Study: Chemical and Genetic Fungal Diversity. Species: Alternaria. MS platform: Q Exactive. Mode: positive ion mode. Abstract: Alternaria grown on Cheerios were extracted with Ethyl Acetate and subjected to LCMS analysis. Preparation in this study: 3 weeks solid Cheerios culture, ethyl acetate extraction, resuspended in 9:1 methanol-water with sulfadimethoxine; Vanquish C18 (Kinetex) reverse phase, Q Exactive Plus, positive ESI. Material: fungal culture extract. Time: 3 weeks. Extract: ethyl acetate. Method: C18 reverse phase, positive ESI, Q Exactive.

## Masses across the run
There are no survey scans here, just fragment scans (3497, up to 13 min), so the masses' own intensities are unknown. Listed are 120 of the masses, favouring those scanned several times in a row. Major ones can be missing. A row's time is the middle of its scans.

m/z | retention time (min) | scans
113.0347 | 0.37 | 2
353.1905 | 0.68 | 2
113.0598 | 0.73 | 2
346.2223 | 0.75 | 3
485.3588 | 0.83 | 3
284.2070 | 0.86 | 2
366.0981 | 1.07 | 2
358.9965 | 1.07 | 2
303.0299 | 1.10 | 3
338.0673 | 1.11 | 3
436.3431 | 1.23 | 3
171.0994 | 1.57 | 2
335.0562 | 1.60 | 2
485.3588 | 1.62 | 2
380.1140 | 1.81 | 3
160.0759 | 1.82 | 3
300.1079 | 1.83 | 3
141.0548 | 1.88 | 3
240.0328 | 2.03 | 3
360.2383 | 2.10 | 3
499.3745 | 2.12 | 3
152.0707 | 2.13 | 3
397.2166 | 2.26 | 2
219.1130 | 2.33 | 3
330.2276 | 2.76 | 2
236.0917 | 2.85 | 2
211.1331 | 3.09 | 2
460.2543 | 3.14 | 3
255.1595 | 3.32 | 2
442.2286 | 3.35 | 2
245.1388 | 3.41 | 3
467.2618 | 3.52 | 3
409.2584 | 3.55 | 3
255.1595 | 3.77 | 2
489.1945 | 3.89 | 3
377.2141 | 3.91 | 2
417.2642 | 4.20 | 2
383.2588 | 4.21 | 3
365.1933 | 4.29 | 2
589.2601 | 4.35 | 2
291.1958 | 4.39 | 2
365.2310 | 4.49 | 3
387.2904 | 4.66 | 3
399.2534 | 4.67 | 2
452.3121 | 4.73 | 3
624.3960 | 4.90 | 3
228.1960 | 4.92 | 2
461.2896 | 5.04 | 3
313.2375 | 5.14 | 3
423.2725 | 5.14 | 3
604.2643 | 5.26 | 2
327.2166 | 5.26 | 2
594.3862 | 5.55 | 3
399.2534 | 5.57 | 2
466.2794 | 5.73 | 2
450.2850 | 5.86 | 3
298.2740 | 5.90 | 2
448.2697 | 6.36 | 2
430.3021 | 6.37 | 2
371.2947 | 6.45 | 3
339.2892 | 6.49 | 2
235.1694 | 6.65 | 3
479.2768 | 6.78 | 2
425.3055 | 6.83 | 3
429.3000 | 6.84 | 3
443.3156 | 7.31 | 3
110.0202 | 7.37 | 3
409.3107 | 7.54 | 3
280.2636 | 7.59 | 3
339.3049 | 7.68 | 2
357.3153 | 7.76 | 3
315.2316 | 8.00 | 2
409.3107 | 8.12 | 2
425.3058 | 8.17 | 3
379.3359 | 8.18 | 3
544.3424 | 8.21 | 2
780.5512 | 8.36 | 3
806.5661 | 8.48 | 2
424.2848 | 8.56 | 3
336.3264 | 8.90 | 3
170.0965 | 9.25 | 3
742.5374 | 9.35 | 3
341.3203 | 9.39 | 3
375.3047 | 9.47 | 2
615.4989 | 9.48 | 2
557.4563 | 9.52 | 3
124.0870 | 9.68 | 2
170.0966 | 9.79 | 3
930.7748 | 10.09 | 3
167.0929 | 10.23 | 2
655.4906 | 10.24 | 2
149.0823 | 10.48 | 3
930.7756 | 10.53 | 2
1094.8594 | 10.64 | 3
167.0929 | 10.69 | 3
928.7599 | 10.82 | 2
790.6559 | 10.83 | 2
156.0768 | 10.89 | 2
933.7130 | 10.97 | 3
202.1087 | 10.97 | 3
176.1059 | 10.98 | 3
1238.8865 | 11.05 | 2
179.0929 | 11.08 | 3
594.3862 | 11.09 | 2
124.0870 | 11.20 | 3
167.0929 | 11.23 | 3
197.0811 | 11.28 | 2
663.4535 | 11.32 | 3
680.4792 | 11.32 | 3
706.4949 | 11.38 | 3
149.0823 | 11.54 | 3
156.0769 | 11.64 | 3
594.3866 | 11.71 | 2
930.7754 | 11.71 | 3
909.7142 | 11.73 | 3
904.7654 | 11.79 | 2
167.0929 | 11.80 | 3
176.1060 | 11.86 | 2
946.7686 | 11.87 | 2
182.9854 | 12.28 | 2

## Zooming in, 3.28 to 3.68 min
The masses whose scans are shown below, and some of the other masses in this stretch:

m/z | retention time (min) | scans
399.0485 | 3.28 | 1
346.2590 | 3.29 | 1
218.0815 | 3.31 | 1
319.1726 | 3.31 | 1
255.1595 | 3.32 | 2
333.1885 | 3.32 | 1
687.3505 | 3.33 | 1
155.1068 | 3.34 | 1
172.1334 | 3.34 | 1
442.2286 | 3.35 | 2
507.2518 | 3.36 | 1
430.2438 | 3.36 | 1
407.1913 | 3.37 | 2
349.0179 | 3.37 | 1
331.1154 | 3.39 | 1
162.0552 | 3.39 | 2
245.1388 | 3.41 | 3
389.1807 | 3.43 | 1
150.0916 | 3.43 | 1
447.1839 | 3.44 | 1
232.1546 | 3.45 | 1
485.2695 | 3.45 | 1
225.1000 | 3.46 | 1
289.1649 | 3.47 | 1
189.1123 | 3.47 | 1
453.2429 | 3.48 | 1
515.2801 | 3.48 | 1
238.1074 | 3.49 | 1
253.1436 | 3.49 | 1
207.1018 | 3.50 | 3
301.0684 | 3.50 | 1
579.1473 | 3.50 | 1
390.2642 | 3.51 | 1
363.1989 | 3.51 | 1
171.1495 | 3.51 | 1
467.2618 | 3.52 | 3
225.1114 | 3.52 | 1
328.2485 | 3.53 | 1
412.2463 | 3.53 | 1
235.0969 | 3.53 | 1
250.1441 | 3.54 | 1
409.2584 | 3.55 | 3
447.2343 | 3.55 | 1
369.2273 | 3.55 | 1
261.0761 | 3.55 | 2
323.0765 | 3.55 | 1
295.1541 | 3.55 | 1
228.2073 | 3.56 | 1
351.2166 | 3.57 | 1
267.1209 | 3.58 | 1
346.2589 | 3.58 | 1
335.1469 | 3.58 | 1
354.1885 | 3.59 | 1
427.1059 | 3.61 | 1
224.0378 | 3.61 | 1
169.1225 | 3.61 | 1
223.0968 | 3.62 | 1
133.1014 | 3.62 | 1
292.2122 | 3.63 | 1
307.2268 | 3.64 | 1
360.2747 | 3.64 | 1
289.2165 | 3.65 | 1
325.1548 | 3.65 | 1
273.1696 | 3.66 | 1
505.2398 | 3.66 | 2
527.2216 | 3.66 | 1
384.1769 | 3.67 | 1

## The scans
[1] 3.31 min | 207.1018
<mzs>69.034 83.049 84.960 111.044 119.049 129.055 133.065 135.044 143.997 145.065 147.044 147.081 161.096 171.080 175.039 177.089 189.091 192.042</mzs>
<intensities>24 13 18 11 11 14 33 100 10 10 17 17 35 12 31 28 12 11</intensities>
Ion formula C12H15O3+; adduct and structure open.
Peak formulas, by exact mass: 189.091 C12H13O2+ (loss of H2O); 171.080 C12H11O+ (loss of 2 H2O); 161.096 C11H13O+ (loss of CH2O2); 147.081 C10H11O+ (loss of C2H4O2); 147.044 C9H7O2+ (loss of C3H8O); 145.065 C10H9O+ (loss of C2H6O2); 135.044 C8H7O2+ (loss of C4H8O); 133.065 C9H9O+ (loss of C3H6O2); 129.055 C6H9O3+ (loss of C6H6); 119.049 C8H7O+ (loss of C4H8O2); 111.044 C6H7O2+ (loss of C6H8O); 83.049 C5H7O+ (loss of C7H8O2); 69.034 C4H5O+ (loss of C8H10O2)

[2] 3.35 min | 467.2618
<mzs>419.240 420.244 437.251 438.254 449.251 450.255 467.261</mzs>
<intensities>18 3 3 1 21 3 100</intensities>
Likely formula C23H40O8 ([M+Na]+, ion C23H40NaO8+).
Peak formulas, by exact mass: 467.261 C23H40NaO8+ precursor; 449.251 C23H38NaO7+ (loss of H2O); 437.251 C22H38NaO7+ (loss of CH2O); 419.240 C22H36NaO6+ (loss of CH4O2)

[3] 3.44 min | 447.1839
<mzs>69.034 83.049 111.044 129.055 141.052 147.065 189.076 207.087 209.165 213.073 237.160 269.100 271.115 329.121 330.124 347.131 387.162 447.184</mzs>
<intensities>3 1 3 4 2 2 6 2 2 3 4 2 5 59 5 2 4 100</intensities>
Likely formula C18H32O11 ([M+Na]+, ion C18H32NaO11+). Another ion of the same compound would help confirm this.
Peak formulas, by exact mass: 447.184 C18H32NaO11+ precursor; 387.162 C16H28NaO9+ (loss of C2H4O2); 329.121 C13H22NaO8+ (loss of C5H10O3); 271.115 C11H20NaO6+ (loss of C7H12O5); 213.073 C8H14NaO5+; 189.076 C8H13O5+; 129.055 C6H9O3+; 111.044 C6H7O2+; 69.034 C4H5O+

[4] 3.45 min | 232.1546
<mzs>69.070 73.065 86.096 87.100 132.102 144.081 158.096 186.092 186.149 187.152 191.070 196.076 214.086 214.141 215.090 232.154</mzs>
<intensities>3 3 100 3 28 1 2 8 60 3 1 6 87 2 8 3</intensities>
Ion formula C11H22NO4+; adduct and structure open.
Peak formulas, by exact mass: 232.154 C11H22NO4+ precursor; 186.149 C10H20NO2+ (loss of CH2O2); 132.102 C6H14NO2+ (loss of C5H8O2); 86.096 C5H12N+ (loss of C6H10O4)

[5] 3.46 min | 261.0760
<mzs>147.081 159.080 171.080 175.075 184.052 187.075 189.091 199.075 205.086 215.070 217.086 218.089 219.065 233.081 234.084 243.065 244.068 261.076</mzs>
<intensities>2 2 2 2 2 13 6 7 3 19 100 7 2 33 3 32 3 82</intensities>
Likely formula C14H12O5 ([M+H]+, ion C14H13O5+).
Ranked candidates: 19% 1-deoxyrubralactone, COc1cc(O)c2c(=O)oc3c(c2c1)C(C)CC3=O as [M+H]+; 7% Alternarienonic acid, COc1cc(O)c(C(=O)O)c(C2=C(C)CC(O)C2=O)c1 as [M+H-H2O]+; 74% not listed
Peak formulas, by exact mass: 261.076 C14H13O5+ precursor; 243.065 C14H11O4+ (loss of H2O); 233.081 C13H13O4+ (loss of CO); 217.086 C13H13O3+ (loss of CO2); 215.070 C13H11O3+ (loss of CH2O2); 199.075 C13H11O2+ (loss of CH2O3); 189.091 C12H13O2+ (loss of C2O3); 187.075 C12H11O2+ (loss of C2H2O3)

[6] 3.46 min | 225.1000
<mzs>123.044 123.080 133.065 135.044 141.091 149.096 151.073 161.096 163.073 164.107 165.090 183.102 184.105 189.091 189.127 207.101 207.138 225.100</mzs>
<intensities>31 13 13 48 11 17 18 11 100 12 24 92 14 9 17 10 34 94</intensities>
Low-mass fragments fit 164.107 C10H14NO+, 149.096 C10H13O+, 123.080 C8H11O+. No formula scored well. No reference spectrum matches.

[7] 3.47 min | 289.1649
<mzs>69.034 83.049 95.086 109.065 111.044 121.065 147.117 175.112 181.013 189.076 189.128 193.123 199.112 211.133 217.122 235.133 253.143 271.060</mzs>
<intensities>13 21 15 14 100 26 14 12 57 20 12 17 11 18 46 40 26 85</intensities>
Best ion formula, uncertain: C14H25O6+.
Ranked candidates for C14H24O6 [M+H]+: 10% 3,10-dihydroxy-4,9-dimethyldodec-6-enedioic acid, CC(CC=CCC(C)C(O)CC(=O)O)C(O)CC(=O)O; 90% not listed
Peak formulas, by exact mass: 253.143 C14H21O4+ (loss of 2 H2O); 235.133 C14H19O3+ (loss of 3 H2O); 217.122 C14H17O2+; 211.133 C12H19O3+ (loss of C2H6O3); 199.112 C14H15O+; 193.123 C12H17O2+; 189.128 C13H17O+; 189.076 C8H13O5+ (loss of C6H12O); 175.112 C12H15O+; 147.117 C11H15+; 121.065 C8H9O+; 111.044 C6H7O2+ (loss of C8H18O4); 109.065 C7H9O+ (loss of C7H16O5); 95.086 C7H11+ (loss of C7H14O6); 83.049 C5H7O+; 69.034 C4H5O+

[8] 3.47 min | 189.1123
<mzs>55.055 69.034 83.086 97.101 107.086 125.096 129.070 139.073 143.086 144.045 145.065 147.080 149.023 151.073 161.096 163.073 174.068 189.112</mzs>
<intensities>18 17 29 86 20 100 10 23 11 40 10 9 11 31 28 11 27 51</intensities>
Ion formula C9H17O4+; adduct and structure open.
Peak formulas, by exact mass: 189.112 C9H17O4+ precursor; 125.096 C8H13O+ (loss of CH2O2 + H2O); 107.086 C8H11+; 97.101 C7H13+ (loss of C2H4O4); 83.086 C6H11+ (loss of C3H6O4); 69.034 C4H5O+ (loss of C5H12O3); 55.055 C4H7+ (loss of C5H10O4)

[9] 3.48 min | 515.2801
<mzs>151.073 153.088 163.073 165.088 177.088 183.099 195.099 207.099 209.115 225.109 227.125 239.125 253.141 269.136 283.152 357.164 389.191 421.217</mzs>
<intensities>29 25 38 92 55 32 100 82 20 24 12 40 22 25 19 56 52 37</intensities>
No formula scored well. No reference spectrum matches.

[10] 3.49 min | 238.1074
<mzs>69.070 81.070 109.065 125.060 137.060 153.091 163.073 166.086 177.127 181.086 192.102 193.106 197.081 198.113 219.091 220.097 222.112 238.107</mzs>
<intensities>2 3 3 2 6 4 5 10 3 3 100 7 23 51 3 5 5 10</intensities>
Likely formula C12H15NO4 ([M+H]+, ion C12H16NO4+).
Peak formulas, by exact mass: 238.107 C12H16NO4+ precursor; 220.097 C12H14NO3+ (loss of H2O); 197.081 C10H13O4+ (loss of C2H3N); 192.102 C11H14NO2+ (loss of CH2O2); 166.086 C9H12NO2+ (loss of C3H4O2); 153.091 C9H13O2+ (loss of C3H3NO2); 137.060 C8H9O2+ (loss of C4H7NO2)

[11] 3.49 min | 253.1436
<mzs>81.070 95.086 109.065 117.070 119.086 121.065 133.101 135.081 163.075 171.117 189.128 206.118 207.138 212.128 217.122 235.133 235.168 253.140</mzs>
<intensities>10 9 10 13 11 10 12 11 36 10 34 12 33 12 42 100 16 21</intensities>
Ion formula C14H21O4+; adduct and structure open.
Peak formulas, by exact mass: 235.133 C14H19O3+ (loss of H2O); 217.122 C14H17O2+ (loss of 2 H2O); 207.138 C13H19O2+ (loss of CH2O2); 189.128 C13H17O+ (loss of CH2O2 + H2O); 171.117 C13H15+; 163.075 C10H11O2+ (loss of C4H10O2); 135.081 C9H11O+ (loss of C5H10O3); 121.065 C8H9O+ (loss of C6H12O3); 119.086 C9H11+ (loss of C5H10O4); 117.070 C9H9+ (loss of C5H12O4); 109.065 C7H9O+ (loss of C7H12O3); 95.086 C7H11+ (loss of C7H10O4); 81.070 C6H9+ (loss of C8H12O4)

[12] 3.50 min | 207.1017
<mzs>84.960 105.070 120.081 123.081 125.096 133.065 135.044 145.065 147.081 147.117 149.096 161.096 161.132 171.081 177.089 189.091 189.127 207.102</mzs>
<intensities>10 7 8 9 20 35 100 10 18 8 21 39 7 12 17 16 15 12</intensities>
Ion formula C12H15O3+; adduct and structure open.
Peak formulas, by exact mass: 207.102 C12H15O3+ precursor; 189.091 C12H13O2+ (loss of H2O); 171.081 C12H11O+ (loss of 2 H2O); 161.096 C11H13O+ (loss of CH2O2); 149.096 C10H13O+ (loss of C2H2O2); 147.081 C10H11O+ (loss of C2H4O2); 145.065 C10H9O+ (loss of C2H6O2); 135.044 C8H7O2+ (loss of C4H8O); 133.065 C9H9O+ (loss of C3H6O2); 125.096 C8H13O+ (loss of C4H2O2); 123.081 C8H11O+ (loss of C4H4O2); 105.070 C8H9+ (loss of C4H6O3)

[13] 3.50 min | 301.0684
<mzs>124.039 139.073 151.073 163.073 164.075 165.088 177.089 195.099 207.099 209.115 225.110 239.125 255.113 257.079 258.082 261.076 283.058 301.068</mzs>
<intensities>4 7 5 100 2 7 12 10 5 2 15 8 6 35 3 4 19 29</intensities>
Likely formula C14H14O6 ([M+Na]+, ion C14H14NaO6+).

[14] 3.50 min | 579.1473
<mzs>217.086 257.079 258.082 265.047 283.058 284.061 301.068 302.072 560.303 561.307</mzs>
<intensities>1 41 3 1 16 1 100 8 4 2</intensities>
Elutes with scan 13, and together they fit one molecule, C14H14O6, as [M+Na]+ there and [2M+Na]+ here. So this ion is probably C28H28NaO12+.
Peak formulas, by exact mass: 301.068 C14H14NaO6+; 283.058 C14H12NaO5+; 257.079 C13H14NaO4+

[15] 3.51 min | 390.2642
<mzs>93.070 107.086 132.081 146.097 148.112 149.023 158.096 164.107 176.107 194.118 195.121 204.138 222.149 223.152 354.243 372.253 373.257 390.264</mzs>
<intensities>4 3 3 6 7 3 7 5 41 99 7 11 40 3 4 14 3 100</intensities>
Likely formula C23H35NO4 ([M+H]+, ion C23H36NO4+).
Peak formulas, by exact mass: 390.264 C23H36NO4+ precursor; 372.253 C23H34NO3+ (loss of H2O); 354.243 C23H32NO2+ (loss of 2 H2O); 222.149 C13H20NO2+ (loss of C10H16O2); 204.138 C13H18NO+ (loss of C10H18O3); 194.118 C11H16NO2+ (loss of C12H20O2); 176.107 C11H14NO+; 164.107 C10H14NO+; 158.096 C11H12N+; 148.112 C10H14N+; 146.097 C10H12N+

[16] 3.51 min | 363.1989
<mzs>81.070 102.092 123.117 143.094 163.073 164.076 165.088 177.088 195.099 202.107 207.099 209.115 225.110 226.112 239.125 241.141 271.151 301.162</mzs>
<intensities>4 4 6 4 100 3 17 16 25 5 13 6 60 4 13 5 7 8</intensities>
Likely formula C13H26N6O6 ([M+H]+, ion C13H27N6O6+). Likely class: Organonitrogen compounds.
Ranked candidates for C13H26N6O6 [M+H]+: 47% COCN(CO)c1nc(N(CO)COC)nc(N(COC)COC)n1; 21% COCN(COC)c1nc(N(CO)CO)nc(N(COC)COC)n1; 3% COCN(CO)c1nc(N(COC)COC)nc(N(CO)C(C)O)n1; 29% not listed
Peak formulas, by exact mass: 301.162 C11H21N6O4+ (loss of C2H6O2); 271.151 C10H19N6O3+ (loss of C3H8O3); 241.141 C9H17N6O2+ (loss of C4H10O4); 202.107 C9H16NO4+ (loss of C4H11N5O2); 195.099 C7H11N6O+; 177.088 C7H9N6+; 165.088 C6H9N6+; 163.073 C6H7N6+; 102.092 C5H12NO+

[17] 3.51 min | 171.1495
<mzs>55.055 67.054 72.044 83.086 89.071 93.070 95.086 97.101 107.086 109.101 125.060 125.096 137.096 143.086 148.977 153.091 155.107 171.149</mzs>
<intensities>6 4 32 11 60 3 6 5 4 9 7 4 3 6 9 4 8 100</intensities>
Likely formula C9H18N2O ([M+H]+, ion C9H19N2O+). A better scan would help confirm this.
Ranked candidates for C9H18N2O [M+H]+: 14% 3-Cyclohexyl-1,1-dimethylurea, CN(C)C(=O)NC1CCCCC1; 86% not listed
Peak formulas, by exact mass: 171.149 C9H19N2O+ precursor; 125.096 C8H13O+ (loss of CH6N2); 109.101 C8H13+ (loss of CH6N2O); 107.086 C8H11+; 97.101 C7H13+ (loss of C2H6N2O); 95.086 C7H11+ (loss of C2H8N2O); 93.070 C7H9+; 89.071 C3H9N2O+ (loss of C6H10); 83.086 C6H11+ (loss of C3H8N2O); 72.044 C3H6NO+ (loss of C6H13N); 67.054 C5H7+ (loss of C4H12N2O); 55.055 C4H7+ (loss of C5H12N2O)

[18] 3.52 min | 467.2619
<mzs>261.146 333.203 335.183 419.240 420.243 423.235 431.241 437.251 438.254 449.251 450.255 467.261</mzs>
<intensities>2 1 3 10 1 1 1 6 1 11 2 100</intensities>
Likely formula C23H40O8 ([M+Na]+, ion C23H40NaO8+).
Peak formulas, by exact mass: 467.261 C23H40NaO8+ precursor; 449.251 C23H38NaO7+ (loss of H2O); 437.251 C22H38NaO7+ (loss of CH2O); 423.235 C21H36NaO7+ (loss of C2H4O); 419.240 C22H36NaO6+ (loss of CH4O2); 335.183 C17H28NaO5+ (loss of C6H12O3); 333.203 C18H30NaO4+ (loss of C5H10O4); 261.146 C14H22NaO3+

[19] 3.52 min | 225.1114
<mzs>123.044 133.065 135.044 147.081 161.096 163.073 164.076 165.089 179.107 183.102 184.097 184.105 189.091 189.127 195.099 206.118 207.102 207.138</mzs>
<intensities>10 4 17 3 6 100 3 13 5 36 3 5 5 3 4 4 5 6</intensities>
Likely formula C12H16O4 ([M+H]+, ion C12H17O4+). Much of the strong signal is not assigned to this ion.

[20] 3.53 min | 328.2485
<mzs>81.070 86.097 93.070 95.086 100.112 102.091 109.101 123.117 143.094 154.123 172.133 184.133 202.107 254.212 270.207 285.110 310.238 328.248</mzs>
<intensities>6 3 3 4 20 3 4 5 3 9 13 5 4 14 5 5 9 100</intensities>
Ion formula C18H34NO4+; adduct and structure open.
Peak formulas, by exact mass: 328.248 C18H34NO4+ precursor; 310.238 C18H32NO3+ (loss of H2O); 270.207 C15H28NO3+ (loss of C3H6O); 254.212 C15H28NO2+ (loss of C3H6O2); 202.107 C9H16NO4+ (loss of C9H18); 184.133 C10H18NO2+ (loss of C8H16O2); 172.133 C9H18NO2+ (loss of C9H16O2); 154.123 C9H16NO+ (loss of C9H18O3); 109.101 C8H13+; 102.091 C5H12NO+; 100.112 C6H14N+; 95.086 C7H11+; 93.070 C7H9+; 86.097 C5H12N+; 81.070 C6H9+

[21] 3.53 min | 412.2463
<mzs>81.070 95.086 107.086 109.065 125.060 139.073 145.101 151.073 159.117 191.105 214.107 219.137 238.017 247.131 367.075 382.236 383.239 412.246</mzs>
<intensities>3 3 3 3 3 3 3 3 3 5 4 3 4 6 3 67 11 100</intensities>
Comes out with scan 15, and the two masses fit one molecule, C23H35NO4, as [M+H]+ there and [M+Na]+ here. So this ion is probably C23H35NNaO4+.
Peak formulas, by exact mass: 412.246 C23H35NNaO4+ precursor; 382.236 C22H33NNaO3+ (loss of CH2O); 247.131 C13H20NaO3+ (loss of C10H15NO); 219.137 C12H20NaO2+ (loss of C11H15NO2); 214.107 C10H16NO4+ (loss of C13H19Na); 191.105 C10H16NaO2+; 151.073 C7H12NaO2+; 145.101 C11H13+; 139.073 C6H12NaO2+; 109.065 C7H9O+; 107.086 C8H11+; 95.086 C7H11+; 81.070 C6H9+

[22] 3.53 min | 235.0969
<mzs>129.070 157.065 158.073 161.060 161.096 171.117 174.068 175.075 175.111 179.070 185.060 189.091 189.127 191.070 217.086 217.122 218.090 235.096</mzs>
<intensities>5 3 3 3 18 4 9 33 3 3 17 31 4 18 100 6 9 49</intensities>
Likely formula C13H14O4 ([M+H]+, ion C13H15O4+).
Peak formulas, by exact mass: 235.096 C13H15O4+ precursor; 217.086 C13H13O3+ (loss of H2O); 191.070 C11H11O3+ (loss of C2H4O); 189.091 C12H13O2+ (loss of CH2O2); 185.060 C12H9O2+; 175.075 C11H11O2+ (loss of C2H4O2); 161.096 C11H13O+ (loss of C2H2O3); 129.070 C10H9+ (loss of C3H6O4)

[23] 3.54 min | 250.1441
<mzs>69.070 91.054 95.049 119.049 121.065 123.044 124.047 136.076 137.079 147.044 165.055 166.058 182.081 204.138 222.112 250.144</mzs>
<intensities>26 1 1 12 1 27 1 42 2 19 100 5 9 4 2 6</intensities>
Ion formula C14H20NO3+; adduct and structure open.
Peak formulas, by exact mass: 250.144 C14H20NO3+ precursor; 204.138 C13H18NO+ (loss of CH2O2); 182.081 C9H12NO3+ (loss of C5H8); 165.055 C9H9O3+ (loss of C5H11N); 147.044 C9H7O2+ (loss of C5H13NO); 136.076 C8H10NO+ (loss of C6H10O2); 123.044 C7H7O2+ (loss of C7H13NO); 119.049 C8H7O+ (loss of C6H13NO2); 69.070 C5H9+ (loss of C9H11NO3)

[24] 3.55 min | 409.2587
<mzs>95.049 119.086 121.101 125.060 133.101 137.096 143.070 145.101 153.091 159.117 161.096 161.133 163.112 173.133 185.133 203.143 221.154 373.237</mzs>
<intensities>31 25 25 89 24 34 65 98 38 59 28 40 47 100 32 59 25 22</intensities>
Ion formula C23H37O6+; adduct and structure open.
Peak formulas, by exact mass: 373.237 C23H33O4+ (loss of 2 H2O); 221.154 C14H21O2+ (loss of C9H16O4); 203.143 C14H19O+; 185.133 C14H17+; 173.133 C13H17+; 163.112 C11H15O+; 161.133 C12H17+; 161.096 C11H13O+; 159.117 C12H15+; 153.091 C9H13O2+; 145.101 C11H13+; 143.070 C7H11O3+; 137.096 C9H13O+; 125.060 C7H9O2+; 119.086 C9H11+; 95.049 C6H7O+

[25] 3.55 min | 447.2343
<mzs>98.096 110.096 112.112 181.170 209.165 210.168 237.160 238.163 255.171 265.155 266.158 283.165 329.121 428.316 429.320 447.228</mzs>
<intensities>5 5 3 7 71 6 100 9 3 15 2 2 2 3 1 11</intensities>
Low-mass fragments fit 110.096 C7H12N+, 98.096 C6H12N+. Ranked ion formulas (unconfirmed): C20H35N2O9+, score 0.49. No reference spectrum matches.

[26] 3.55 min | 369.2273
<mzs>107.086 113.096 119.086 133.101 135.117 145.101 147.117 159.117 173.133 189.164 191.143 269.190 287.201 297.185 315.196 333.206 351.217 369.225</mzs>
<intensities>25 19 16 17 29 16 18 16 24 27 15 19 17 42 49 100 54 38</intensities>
Ion formula C20H33O6+; adduct and structure open.
Peak formulas, by exact mass: 369.225 C20H33O6+ precursor; 351.217 C20H31O5+ (loss of H2O); 333.206 C20H29O4+ (loss of 2 H2O); 315.196 C20H27O3+ (loss of 3 H2O); 297.185 C20H25O2+; 287.201 C19H27O2+; 269.190 C19H25O+; 191.143 C13H19O+ (loss of C7H14O5); 189.164 C14H21+ (loss of C6H12O6); 173.133 C13H17+ (loss of C7H16O6); 159.117 C12H15+; 147.117 C11H15+; 145.101 C11H13+; 135.117 C10H15+; 119.086 C9H11+; 113.096 C7H13O+; 107.086 C8H11+

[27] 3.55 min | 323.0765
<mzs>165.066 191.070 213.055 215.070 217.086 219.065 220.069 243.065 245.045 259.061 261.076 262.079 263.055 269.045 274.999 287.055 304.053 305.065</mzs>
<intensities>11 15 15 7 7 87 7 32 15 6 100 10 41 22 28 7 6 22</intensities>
Likely formula C15H14O8 ([M+H]+, ion C15H15O8+).
Ranked candidates for C15H14O8 [M+H]+: 32% COc1cc(O)c(C(=O)O)c(C2=CC(=O)OC2(C)CC(=O)O)c1; 8% COc1cc(O)c2c(c1)C1(CC(=O)O)OC(=O)CC1(C)OC2=O; 6% COc1cc(O)c2c(c1)C(=CC(=O)O)C(C)(CC(=O)O)OC2=O; 54% not listed
Peak formulas, by exact mass: 305.065 C15H13O7+ (loss of H2O); 287.055 C15H11O6+ (loss of 2 H2O); 269.045 C15H9O5+ (loss of 3 H2O); 263.055 C13H11O6+ (loss of C2H4O2); 261.076 C14H13O5+ (loss of CH2O3); 259.061 C14H11O5+ (loss of CH2O2 + H2O); 245.045 C13H9O5+ (loss of C2H6O3); 243.065 C14H11O4+ (loss of CH4O4); 219.065 C12H11O4+ (loss of C3H4O4); 217.086 C13H13O3+ (loss of C2H2O5); 215.070 C13H11O3+ (loss of C2H4O5); 213.055 C13H9O3+ (loss of C2H6O5); 191.070 C11H11O3+ (loss of C4H4O5)

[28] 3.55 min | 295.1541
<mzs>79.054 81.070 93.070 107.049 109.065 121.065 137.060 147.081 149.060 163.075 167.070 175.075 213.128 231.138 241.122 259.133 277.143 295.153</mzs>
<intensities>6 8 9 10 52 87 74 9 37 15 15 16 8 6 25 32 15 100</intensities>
Ion formula C16H23O5+; adduct and structure open.
Peak formulas, by exact mass: 295.153 C16H23O5+ precursor; 277.143 C16H21O4+ (loss of H2O); 259.133 C16H19O3+ (loss of 2 H2O); 241.122 C16H17O2+ (loss of 3 H2O); 231.138 C15H19O2+ (loss of CH2O2 + H2O); 213.128 C15H17O+; 175.075 C11H11O2+ (loss of C5H12O3); 167.070 C9H11O3+ (loss of C7H12O2); 163.075 C10H11O2+ (loss of C6H12O3); 149.060 C9H9O2+ (loss of C7H14O3); 147.081 C10H11O+ (loss of C6H12O4); 137.060 C8H9O2+ (loss of C8H14O3); 121.065 C8H9O+ (loss of C8H14O4); 109.065 C7H9O+ (loss of C9H14O4); 107.049 C7H7O+ (loss of C9H16O4); 93.070 C7H9+; 81.070 C6H9+; 79.054 C6H7+

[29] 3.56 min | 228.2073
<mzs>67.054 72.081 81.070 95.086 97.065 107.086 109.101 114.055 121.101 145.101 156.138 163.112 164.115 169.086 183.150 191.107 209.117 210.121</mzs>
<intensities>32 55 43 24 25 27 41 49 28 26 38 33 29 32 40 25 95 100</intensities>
Ion formula C12H26N3O+; adduct and structure open. A better scan would help confirm this.

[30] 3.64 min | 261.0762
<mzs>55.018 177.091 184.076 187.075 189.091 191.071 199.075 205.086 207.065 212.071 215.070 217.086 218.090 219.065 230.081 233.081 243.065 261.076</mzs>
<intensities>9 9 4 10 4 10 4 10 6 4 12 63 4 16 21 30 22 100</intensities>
Likely formula C14H12O5 ([M+H]+, ion C14H13O5+).
Ranked candidates: 18% 1-deoxyrubralactone, COc1cc(O)c2c(=O)oc3c(c2c1)C(C)CC3=O as [M+H]+; 7% Alternarienonic acid, COc1cc(O)c(C(=O)O)c(C2=C(C)CC(O)C2=O)c1 as [M+H-H2O]+; 75% not listed
Peak formulas, by exact mass: 261.076 C14H13O5+ precursor; 243.065 C14H11O4+ (loss of H2O); 233.081 C13H13O4+ (loss of CO); 219.065 C12H11O4+ (loss of C2H2O); 217.086 C13H13O3+ (loss of CO2); 215.070 C13H11O3+ (loss of CH2O2); 207.065 C11H11O4+ (loss of C3H2O); 205.086 C12H13O3+ (loss of C2O2); 199.075 C13H11O2+ (loss of CH2O3); 191.071 C11H11O3+ (loss of C3H2O2); 189.091 C12H13O2+ (loss of C2O3); 187.075 C12H11O2+ (loss of C2H2O3); 177.091 C11H13O2+ (loss of C3O3); 55.018 C3H3O+

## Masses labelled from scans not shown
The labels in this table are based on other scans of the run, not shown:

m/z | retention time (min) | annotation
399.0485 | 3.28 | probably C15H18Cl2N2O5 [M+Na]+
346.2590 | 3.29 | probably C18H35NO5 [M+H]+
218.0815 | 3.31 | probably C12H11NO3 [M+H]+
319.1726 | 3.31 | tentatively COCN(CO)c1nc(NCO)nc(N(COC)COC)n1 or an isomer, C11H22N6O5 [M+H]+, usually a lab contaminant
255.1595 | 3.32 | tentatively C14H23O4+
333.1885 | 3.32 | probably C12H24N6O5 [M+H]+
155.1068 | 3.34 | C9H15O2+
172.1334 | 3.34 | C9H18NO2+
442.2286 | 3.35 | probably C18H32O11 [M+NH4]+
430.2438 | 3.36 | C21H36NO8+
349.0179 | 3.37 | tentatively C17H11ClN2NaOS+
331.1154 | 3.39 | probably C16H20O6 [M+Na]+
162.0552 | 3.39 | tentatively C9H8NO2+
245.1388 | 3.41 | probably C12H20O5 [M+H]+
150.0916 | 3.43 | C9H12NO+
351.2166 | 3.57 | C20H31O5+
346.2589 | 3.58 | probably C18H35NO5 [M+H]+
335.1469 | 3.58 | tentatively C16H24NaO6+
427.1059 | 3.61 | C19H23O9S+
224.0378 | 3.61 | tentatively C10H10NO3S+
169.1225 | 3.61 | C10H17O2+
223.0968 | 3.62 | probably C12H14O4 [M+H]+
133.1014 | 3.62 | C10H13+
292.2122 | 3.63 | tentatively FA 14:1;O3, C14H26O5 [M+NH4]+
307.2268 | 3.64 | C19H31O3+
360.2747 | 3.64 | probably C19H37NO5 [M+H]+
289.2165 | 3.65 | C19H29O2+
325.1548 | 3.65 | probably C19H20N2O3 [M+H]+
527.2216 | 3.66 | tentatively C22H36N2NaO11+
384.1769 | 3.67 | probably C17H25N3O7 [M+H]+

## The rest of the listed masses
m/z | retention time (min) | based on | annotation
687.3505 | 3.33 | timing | probably [2M+Na]+ of the molecule that gives 333.1885 (C12H24N6O5)
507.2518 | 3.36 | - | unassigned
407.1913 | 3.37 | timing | probably [M+H-H2O]+ of the molecule that gives 442.2286 (C18H32O11)
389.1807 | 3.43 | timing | probably [M+H-2H2O]+ of the molecule that gives 442.2286 (C18H32O11)
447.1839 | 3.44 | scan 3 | probably C18H32O11 [M+Na]+
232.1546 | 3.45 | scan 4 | C11H22NO4+
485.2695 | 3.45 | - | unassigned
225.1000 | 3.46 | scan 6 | unassigned
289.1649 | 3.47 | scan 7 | tentatively C14H25O6+
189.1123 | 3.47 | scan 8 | C9H17O4+
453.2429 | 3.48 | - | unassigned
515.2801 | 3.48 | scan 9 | unassigned
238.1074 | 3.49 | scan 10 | probably C12H15NO4 [M+H]+
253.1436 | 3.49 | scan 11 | C14H21O4+
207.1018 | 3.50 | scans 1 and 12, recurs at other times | C12H15O3+ (perhaps background, or a peak's tail)
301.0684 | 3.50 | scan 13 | probably C14H14O6 [M+Na]+
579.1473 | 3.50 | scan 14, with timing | probably [2M+Na]+ of the molecule that gives 301.0684 (C14H14O6)
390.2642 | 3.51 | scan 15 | probably C23H35NO4 [M+H]+
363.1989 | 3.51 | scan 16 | probably C13H26N6O6 [M+H]+
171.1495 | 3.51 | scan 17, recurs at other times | probably C9H18N2O [M+H]+ (perhaps background, or a peak's tail)
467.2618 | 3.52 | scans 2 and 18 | probably C23H40O8 [M+Na]+
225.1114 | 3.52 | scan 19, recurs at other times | probably C12H16O4 [M+H]+ (the spectrum may be mixed) (perhaps background, or a peak's tail)
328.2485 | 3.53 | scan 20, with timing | probably [M+H-H2O]+ of the molecule that gives 346.2589 (C18H35NO5)
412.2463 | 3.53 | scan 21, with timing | probably [M+Na]+ of the molecule that gives 390.2642 (C23H35NO4)
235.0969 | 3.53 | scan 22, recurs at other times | probably C13H14O4 [M+H]+ (perhaps background, or a peak's tail)
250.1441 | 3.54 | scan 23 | C14H20NO3+
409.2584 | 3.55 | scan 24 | C23H37O6+
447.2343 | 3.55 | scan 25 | unassigned
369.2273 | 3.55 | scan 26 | C20H33O6+
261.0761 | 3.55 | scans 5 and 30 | probably C14H12O5 [M+H]+
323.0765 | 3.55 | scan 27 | probably C15H14O8 [M+H]+
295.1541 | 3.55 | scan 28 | C16H23O5+
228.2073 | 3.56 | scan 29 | probably C12H26N3O+
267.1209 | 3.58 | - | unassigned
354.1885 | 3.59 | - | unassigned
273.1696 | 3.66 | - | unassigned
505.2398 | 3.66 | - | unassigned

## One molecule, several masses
- At 3.32 min, 2 masses probably come from one molecule, C12H24N6O5: 333.1885 [M+H]+ and 687.3505 [2M+Na]+.
- At 3.35 min, 3 masses probably come from one molecule, C18H32O11: 442.2286 [M+NH4]+, 407.1913 [M+H-H2O]+ and 389.1807 [M+H-2H2O]+.
- At 3.50 min, 2 masses probably come from one molecule, C14H14O6: 301.0684 [M+Na]+ and 579.1473 [2M+Na]+.
- At 3.51 min, 2 masses probably come from one molecule, C23H35NO4: 390.2642 [M+H]+ and 412.2463 [M+Na]+.
- At 3.58 min, 2 masses probably come from one molecule, C18H35NO5: 346.2589 [M+H]+ and 328.2485 [M+H-H2O]+.